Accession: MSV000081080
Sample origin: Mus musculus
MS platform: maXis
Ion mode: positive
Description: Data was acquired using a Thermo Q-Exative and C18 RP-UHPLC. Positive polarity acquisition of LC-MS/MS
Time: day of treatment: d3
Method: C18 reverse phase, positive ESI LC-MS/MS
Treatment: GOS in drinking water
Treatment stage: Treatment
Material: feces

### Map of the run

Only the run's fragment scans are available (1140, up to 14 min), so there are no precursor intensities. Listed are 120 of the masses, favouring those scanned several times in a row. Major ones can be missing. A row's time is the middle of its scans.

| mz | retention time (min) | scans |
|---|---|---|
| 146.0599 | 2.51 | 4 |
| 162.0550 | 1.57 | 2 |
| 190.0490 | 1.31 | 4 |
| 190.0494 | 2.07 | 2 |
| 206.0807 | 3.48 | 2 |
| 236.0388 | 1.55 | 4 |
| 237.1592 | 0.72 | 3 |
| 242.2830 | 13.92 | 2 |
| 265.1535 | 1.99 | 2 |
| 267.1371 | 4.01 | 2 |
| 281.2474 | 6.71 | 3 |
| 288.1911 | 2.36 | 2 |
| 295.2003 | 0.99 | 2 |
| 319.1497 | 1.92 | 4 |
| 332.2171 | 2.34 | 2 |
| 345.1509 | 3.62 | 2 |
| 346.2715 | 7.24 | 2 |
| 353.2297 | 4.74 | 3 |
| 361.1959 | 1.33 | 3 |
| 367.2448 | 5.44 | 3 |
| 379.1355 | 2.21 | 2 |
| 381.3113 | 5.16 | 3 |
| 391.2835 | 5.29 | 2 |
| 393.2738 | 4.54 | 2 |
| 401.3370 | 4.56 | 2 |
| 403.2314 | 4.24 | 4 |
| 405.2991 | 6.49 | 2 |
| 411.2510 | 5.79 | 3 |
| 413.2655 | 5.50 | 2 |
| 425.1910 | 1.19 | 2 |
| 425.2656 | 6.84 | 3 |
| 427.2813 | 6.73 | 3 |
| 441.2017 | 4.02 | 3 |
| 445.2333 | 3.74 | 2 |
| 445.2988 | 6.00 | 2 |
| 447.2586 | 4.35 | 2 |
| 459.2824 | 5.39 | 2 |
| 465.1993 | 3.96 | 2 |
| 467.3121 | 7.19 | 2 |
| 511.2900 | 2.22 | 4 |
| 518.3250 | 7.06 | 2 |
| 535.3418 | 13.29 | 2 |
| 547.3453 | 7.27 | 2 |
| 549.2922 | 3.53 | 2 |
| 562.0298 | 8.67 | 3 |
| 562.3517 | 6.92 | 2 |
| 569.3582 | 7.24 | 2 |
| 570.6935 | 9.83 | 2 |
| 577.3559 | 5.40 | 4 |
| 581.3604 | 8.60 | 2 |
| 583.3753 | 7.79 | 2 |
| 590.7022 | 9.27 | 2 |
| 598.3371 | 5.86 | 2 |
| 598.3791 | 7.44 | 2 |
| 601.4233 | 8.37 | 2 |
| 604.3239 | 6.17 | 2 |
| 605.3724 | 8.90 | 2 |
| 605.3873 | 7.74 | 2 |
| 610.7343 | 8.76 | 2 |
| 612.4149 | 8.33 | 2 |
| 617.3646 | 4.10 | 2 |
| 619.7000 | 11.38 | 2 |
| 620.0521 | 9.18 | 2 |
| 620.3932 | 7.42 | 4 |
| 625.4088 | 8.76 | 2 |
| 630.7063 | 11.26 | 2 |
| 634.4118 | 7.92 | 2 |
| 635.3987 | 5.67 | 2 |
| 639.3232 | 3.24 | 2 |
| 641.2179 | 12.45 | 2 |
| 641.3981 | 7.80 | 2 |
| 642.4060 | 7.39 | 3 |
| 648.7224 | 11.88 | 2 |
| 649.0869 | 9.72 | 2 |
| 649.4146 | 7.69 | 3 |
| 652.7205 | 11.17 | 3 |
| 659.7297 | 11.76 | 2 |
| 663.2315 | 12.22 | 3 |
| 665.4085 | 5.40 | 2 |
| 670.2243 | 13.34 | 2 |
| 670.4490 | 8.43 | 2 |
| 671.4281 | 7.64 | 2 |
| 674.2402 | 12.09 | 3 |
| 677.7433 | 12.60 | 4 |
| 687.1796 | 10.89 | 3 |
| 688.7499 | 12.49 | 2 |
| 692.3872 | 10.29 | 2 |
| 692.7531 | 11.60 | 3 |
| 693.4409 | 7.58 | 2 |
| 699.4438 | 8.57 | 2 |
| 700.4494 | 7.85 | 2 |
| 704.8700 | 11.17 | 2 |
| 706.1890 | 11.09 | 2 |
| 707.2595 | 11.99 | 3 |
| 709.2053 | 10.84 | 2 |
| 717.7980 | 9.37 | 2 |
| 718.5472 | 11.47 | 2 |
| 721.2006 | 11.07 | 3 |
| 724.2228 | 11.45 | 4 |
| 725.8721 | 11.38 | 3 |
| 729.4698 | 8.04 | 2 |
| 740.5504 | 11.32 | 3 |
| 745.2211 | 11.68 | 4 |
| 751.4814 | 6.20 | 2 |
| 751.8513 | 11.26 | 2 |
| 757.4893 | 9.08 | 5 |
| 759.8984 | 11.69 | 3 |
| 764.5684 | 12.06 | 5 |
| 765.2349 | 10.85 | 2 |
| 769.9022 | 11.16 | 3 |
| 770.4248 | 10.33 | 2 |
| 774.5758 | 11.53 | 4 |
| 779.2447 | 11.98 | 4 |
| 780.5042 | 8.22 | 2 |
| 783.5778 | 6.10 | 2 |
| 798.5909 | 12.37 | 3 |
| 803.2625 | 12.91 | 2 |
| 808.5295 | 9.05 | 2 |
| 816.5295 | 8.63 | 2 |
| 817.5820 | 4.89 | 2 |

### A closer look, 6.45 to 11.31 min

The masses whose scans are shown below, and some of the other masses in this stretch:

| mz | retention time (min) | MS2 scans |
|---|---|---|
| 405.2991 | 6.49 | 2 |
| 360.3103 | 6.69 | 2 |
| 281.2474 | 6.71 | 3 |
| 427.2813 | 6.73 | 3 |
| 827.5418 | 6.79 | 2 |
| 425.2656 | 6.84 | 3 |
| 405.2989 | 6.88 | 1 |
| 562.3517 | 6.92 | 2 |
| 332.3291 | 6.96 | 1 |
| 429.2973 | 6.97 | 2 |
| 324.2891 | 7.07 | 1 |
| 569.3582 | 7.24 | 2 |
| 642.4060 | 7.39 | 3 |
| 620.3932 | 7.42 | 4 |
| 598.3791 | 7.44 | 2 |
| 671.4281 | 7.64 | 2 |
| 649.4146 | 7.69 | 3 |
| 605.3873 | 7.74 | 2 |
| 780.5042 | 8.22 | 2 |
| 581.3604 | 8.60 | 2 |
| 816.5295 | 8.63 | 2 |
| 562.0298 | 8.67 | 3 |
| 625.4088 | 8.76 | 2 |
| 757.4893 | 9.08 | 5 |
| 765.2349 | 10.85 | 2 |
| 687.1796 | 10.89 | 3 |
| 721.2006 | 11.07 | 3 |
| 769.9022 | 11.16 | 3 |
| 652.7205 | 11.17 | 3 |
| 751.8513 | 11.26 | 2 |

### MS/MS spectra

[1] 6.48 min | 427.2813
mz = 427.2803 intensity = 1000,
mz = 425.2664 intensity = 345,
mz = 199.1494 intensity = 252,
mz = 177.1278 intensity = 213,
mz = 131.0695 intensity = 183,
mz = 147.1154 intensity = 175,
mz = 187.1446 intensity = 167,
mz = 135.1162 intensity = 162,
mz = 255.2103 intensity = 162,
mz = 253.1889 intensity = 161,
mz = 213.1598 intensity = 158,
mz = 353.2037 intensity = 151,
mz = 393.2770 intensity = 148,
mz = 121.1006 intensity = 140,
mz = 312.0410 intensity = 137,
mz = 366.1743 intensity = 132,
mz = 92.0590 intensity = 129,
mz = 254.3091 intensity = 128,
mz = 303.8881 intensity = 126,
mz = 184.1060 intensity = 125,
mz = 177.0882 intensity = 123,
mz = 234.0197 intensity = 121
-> The ion is C25H40NaO4+. Another ion of the same compound would help confirm this.

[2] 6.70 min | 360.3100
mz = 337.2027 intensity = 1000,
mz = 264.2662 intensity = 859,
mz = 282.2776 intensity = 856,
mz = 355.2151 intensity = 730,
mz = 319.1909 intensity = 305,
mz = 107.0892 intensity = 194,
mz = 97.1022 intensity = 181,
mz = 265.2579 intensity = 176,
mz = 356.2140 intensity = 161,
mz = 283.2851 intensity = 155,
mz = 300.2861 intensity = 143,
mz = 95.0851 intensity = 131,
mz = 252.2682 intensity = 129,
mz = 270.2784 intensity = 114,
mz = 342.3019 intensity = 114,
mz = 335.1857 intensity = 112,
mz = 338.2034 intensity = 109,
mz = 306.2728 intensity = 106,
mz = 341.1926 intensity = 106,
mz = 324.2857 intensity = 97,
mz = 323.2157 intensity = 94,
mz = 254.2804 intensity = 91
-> Tentative composition C20H42NO4+. Some main peaks are unassigned, so the spectrum may be mixed.

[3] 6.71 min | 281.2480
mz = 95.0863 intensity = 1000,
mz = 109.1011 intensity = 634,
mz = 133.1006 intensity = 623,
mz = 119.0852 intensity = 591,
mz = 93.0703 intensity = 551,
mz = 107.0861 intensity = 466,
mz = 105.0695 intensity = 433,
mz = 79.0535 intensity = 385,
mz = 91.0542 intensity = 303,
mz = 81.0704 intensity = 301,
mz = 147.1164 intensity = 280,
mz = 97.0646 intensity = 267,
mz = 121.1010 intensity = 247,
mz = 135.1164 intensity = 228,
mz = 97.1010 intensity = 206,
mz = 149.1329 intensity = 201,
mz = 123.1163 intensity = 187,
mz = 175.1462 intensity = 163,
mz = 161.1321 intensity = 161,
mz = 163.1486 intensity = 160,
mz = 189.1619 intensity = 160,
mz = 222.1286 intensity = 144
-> The ion is C18H33O2+. This scan alone may not settle the call.
Assigned peaks: 79.0535 = C6H7+ | 81.0704 = C6H9+ | 91.0542 = C7H7+ | 93.0703 = C7H9+ | 95.0863 = C7H11+ | 97.0646 = C6H9O+ | 97.1010 = C7H13+ | 105.0695 = C8H9+ | 107.0861 = C8H11+ | 109.1011 = C8H13+ | 119.0852 = C9H11+ | 121.1010 = C9H13+ | 123.1163 = C9H15+ | 133.1006 = C10H13+ | 135.1164 = C10H15+ | 147.1164 = C11H15+ | 149.1329 = C11H17+ | 163.1486 = C12H19+

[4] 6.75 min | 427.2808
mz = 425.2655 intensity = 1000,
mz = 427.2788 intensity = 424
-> Tentative formulas, best first: C22H39N2O6+, score 0.16.

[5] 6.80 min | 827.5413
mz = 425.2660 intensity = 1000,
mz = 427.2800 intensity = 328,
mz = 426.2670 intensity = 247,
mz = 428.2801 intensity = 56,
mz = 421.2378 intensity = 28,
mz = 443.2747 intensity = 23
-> Tentative composition C50H76NaO8+. Another ion of the same compound would help confirm this.
Assigned peaks: 427.2800 = C25H40NaO4+

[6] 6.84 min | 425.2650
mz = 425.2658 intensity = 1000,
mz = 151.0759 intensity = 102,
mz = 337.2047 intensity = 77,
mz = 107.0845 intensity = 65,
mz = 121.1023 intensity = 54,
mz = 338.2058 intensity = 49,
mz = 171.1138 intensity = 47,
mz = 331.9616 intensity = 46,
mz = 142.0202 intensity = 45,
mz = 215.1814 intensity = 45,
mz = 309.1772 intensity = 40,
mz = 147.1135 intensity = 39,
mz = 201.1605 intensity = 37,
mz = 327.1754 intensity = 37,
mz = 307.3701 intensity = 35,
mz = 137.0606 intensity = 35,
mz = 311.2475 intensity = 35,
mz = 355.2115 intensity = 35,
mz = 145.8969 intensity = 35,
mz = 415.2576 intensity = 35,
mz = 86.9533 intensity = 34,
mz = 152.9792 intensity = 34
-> Tentative composition C25H38NaO4+. This scan alone may not settle the call.

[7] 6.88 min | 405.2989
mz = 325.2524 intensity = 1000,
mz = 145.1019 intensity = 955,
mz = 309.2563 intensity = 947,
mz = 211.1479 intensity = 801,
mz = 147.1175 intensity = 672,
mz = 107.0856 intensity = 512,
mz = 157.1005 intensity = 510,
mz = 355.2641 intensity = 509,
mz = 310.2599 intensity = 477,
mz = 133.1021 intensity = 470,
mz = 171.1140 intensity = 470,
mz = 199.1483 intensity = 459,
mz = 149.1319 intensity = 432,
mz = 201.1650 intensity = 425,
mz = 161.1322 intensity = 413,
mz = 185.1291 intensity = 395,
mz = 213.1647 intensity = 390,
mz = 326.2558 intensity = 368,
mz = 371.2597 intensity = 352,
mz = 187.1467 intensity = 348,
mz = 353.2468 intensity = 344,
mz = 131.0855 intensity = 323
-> [M+H]+ of C25H40O4; best candidate, uncertain: methyl (3alpha)-3-hydroxy-12-oxocholan-24-oate, COC(=O)CCC(C)C1CCC2C3CCC4CC(O)CCC4(C)C3CC(=O)C12C.
Possible structures for C25H40O4 [M+H]+ (probability): 0.58 methyl (3alpha)-3-hydroxy-12-oxocholan-24-oate, COC(=O)CCC(C)C1CCC2C3CCC4CC(O)CCC4(C)C3CC(=O)C12C | 0.07 7b-Hydroxy-3-oxo-5b-cholan-24-oate, COC(=O)CCC(C)C1CCC2C3C(O)CC4CC(=O)CCC4(C)C3CCC12C | 0.07 COC(=O)CCC(C)C1CCC2C3CCC4CCCCC4(C)C3C(O)C(=O)C12C | 0.03 COC1CCC2(C)C(CCC3C2CC(=O)C2(C)C(C(C)CCC(=O)O)CCC32)C1 | 0.25 something else
Assigned peaks: 107.0856 = C8H11+ | 131.0855 = C10H11+ | 133.1021 = C10H13+ | 145.1019 = C11H13+ | 147.1175 = C11H15+ | 149.1319 = C11H17+ | 157.1005 = C12H13+ | 161.1322 = C12H17+ | 187.1467 = C14H19+ | 199.1483 = C15H19+ | 201.1650 = C15H21+ | 211.1479 = C16H19+ | 213.1647 = C16H21+ | 309.2563 = C23H33+ | 325.2524 = C23H33O+ | 353.2468 = C24H33O2+ | 355.2641 = C24H35O2+ | 371.2597 = C24H35O3+

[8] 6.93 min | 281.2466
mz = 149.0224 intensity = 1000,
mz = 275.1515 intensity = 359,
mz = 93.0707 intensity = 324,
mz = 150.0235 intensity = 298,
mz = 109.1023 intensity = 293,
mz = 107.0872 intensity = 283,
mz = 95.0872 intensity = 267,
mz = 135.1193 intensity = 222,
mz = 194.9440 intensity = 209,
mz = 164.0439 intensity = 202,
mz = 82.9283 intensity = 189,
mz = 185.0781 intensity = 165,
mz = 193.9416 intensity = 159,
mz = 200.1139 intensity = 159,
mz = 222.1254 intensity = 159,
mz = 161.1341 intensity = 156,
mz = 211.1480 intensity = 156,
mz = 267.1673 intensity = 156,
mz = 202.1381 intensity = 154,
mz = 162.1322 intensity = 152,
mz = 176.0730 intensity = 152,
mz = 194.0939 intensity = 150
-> Tentative composition C18H33O2+. This scan alone may not settle the call. Some main peaks are unassigned, so the spectrum may be mixed.

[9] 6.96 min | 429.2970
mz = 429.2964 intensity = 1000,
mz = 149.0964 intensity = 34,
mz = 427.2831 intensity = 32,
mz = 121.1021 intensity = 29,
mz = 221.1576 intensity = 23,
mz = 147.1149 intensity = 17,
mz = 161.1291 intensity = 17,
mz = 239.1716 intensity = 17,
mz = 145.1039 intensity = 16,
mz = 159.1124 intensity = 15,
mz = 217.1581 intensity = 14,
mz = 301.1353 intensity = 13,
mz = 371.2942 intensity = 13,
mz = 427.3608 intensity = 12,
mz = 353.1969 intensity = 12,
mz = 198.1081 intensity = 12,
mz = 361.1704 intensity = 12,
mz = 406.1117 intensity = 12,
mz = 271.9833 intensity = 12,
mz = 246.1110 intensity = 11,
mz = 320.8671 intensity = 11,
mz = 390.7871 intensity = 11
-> Tentative composition C27H41O4+. This scan alone may not settle the call.

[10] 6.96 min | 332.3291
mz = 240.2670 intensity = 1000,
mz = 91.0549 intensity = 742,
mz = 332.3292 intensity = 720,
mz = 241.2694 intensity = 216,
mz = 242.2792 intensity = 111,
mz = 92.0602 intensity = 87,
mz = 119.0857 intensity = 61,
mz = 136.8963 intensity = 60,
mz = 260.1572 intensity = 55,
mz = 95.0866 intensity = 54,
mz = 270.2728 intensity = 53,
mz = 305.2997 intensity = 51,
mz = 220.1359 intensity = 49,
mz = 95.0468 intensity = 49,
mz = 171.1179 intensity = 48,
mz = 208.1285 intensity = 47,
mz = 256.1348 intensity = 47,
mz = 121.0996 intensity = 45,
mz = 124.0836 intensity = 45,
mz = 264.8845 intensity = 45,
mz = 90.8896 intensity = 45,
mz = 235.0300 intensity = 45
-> [M]+ of C23H42N; a weak lead is Benzyl-dimethyl-tetradecylammonium, CCCCCCCCCCCCCC[N+](C)(C)Cc1ccccc1 or something close to it.
Assigned peaks: 91.0549 = C7H7+ | 95.0866 = C7H11+ | 119.0857 = C9H11+ | 240.2670 = C16H34N+ | 332.3292 = C23H42N+ precursor

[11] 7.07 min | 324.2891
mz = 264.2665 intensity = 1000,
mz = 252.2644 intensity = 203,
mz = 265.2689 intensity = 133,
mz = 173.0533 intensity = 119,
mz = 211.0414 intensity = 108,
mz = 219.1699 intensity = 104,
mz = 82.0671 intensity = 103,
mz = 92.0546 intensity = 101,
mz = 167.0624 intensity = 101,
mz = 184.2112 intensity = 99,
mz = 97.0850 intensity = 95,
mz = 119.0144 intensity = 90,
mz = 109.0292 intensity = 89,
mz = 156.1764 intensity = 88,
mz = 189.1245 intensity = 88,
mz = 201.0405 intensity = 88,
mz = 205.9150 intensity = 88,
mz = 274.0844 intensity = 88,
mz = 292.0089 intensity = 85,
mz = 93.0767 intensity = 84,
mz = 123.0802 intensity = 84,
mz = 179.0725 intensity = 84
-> Probably Cer 20:1;O2, C20H39NO3, as [M+H-H2O]+.
Assigned peaks: 109.0292 = C6H5O2+ | 123.0802 = C8H11O+ | 264.2665 = C18H34N+

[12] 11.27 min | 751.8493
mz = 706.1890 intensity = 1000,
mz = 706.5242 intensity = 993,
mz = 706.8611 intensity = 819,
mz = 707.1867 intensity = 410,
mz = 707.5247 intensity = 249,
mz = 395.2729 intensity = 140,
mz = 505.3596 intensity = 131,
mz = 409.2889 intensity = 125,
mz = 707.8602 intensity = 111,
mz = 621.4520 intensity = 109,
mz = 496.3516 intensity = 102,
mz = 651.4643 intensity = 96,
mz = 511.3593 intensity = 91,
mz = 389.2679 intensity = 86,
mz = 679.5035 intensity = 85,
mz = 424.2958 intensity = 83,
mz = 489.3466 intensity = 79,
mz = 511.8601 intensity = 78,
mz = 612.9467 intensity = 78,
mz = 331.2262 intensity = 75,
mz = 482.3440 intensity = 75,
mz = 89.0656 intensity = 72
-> Mass differences fit CO2 to 707.8602.

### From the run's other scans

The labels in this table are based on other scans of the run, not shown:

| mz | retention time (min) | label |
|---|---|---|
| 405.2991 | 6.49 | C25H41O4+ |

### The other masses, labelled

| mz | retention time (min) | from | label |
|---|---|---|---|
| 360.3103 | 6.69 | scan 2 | tentatively C20H42NO4+ (the spectrum may be mixed) |
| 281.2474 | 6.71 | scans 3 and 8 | probably C18H33O2+ |
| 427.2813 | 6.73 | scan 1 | probably C25H40NaO4+ |
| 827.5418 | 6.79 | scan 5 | tentatively C50H76NaO8+ |
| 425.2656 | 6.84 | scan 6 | tentatively C25H38NaO4+ |
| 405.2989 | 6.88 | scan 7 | tentatively methyl (3alpha)-3-hydroxy-12-oxocholan-24-oate, C25H40O4 [M+H]+ |
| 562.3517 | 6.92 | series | likely a PEG-type polymer or detergent, one of a series with steps of C2H4O |
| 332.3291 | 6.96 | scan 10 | tentatively Benzyl-dimethyl-tetradecylammonium or an isomer, C23H42N [M]+, usually a lab contaminant |
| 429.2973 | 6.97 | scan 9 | tentatively C27H41O4+ |
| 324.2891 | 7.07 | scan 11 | likely Cer 20:1;O2, C20H39NO3 [M+H-H2O]+ |
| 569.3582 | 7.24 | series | likely a PEG-type polymer or detergent, one of a series with steps of C2H4O |
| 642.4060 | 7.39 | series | likely a PEG-type polymer or detergent, one of a series with steps of C2H4O |
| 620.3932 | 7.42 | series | likely a PEG-type polymer or detergent, one of a series with steps of C2H4O |
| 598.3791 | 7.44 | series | likely a PEG-type polymer or detergent, one of a series with steps of C2H4O |
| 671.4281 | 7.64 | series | likely a PEG-type polymer or detergent, one of a series with steps of C2H4O |
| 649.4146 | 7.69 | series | likely a PEG-type polymer or detergent, one of a series with steps of C2H4O |
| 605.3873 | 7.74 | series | likely a PEG-type polymer or detergent, one of a series with steps of C2H4O |
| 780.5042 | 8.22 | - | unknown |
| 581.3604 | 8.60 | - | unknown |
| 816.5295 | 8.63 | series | likely a PEG-type polymer or detergent, one of a series with steps of C2H4O |
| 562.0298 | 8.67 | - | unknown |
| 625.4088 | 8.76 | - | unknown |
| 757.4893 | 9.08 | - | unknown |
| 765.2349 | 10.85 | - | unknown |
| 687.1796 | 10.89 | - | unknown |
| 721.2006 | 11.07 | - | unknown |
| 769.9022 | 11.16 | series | likely a PEG-type polymer or detergent, one of a series with steps of C2H4O |
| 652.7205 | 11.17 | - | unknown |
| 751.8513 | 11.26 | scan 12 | unknown |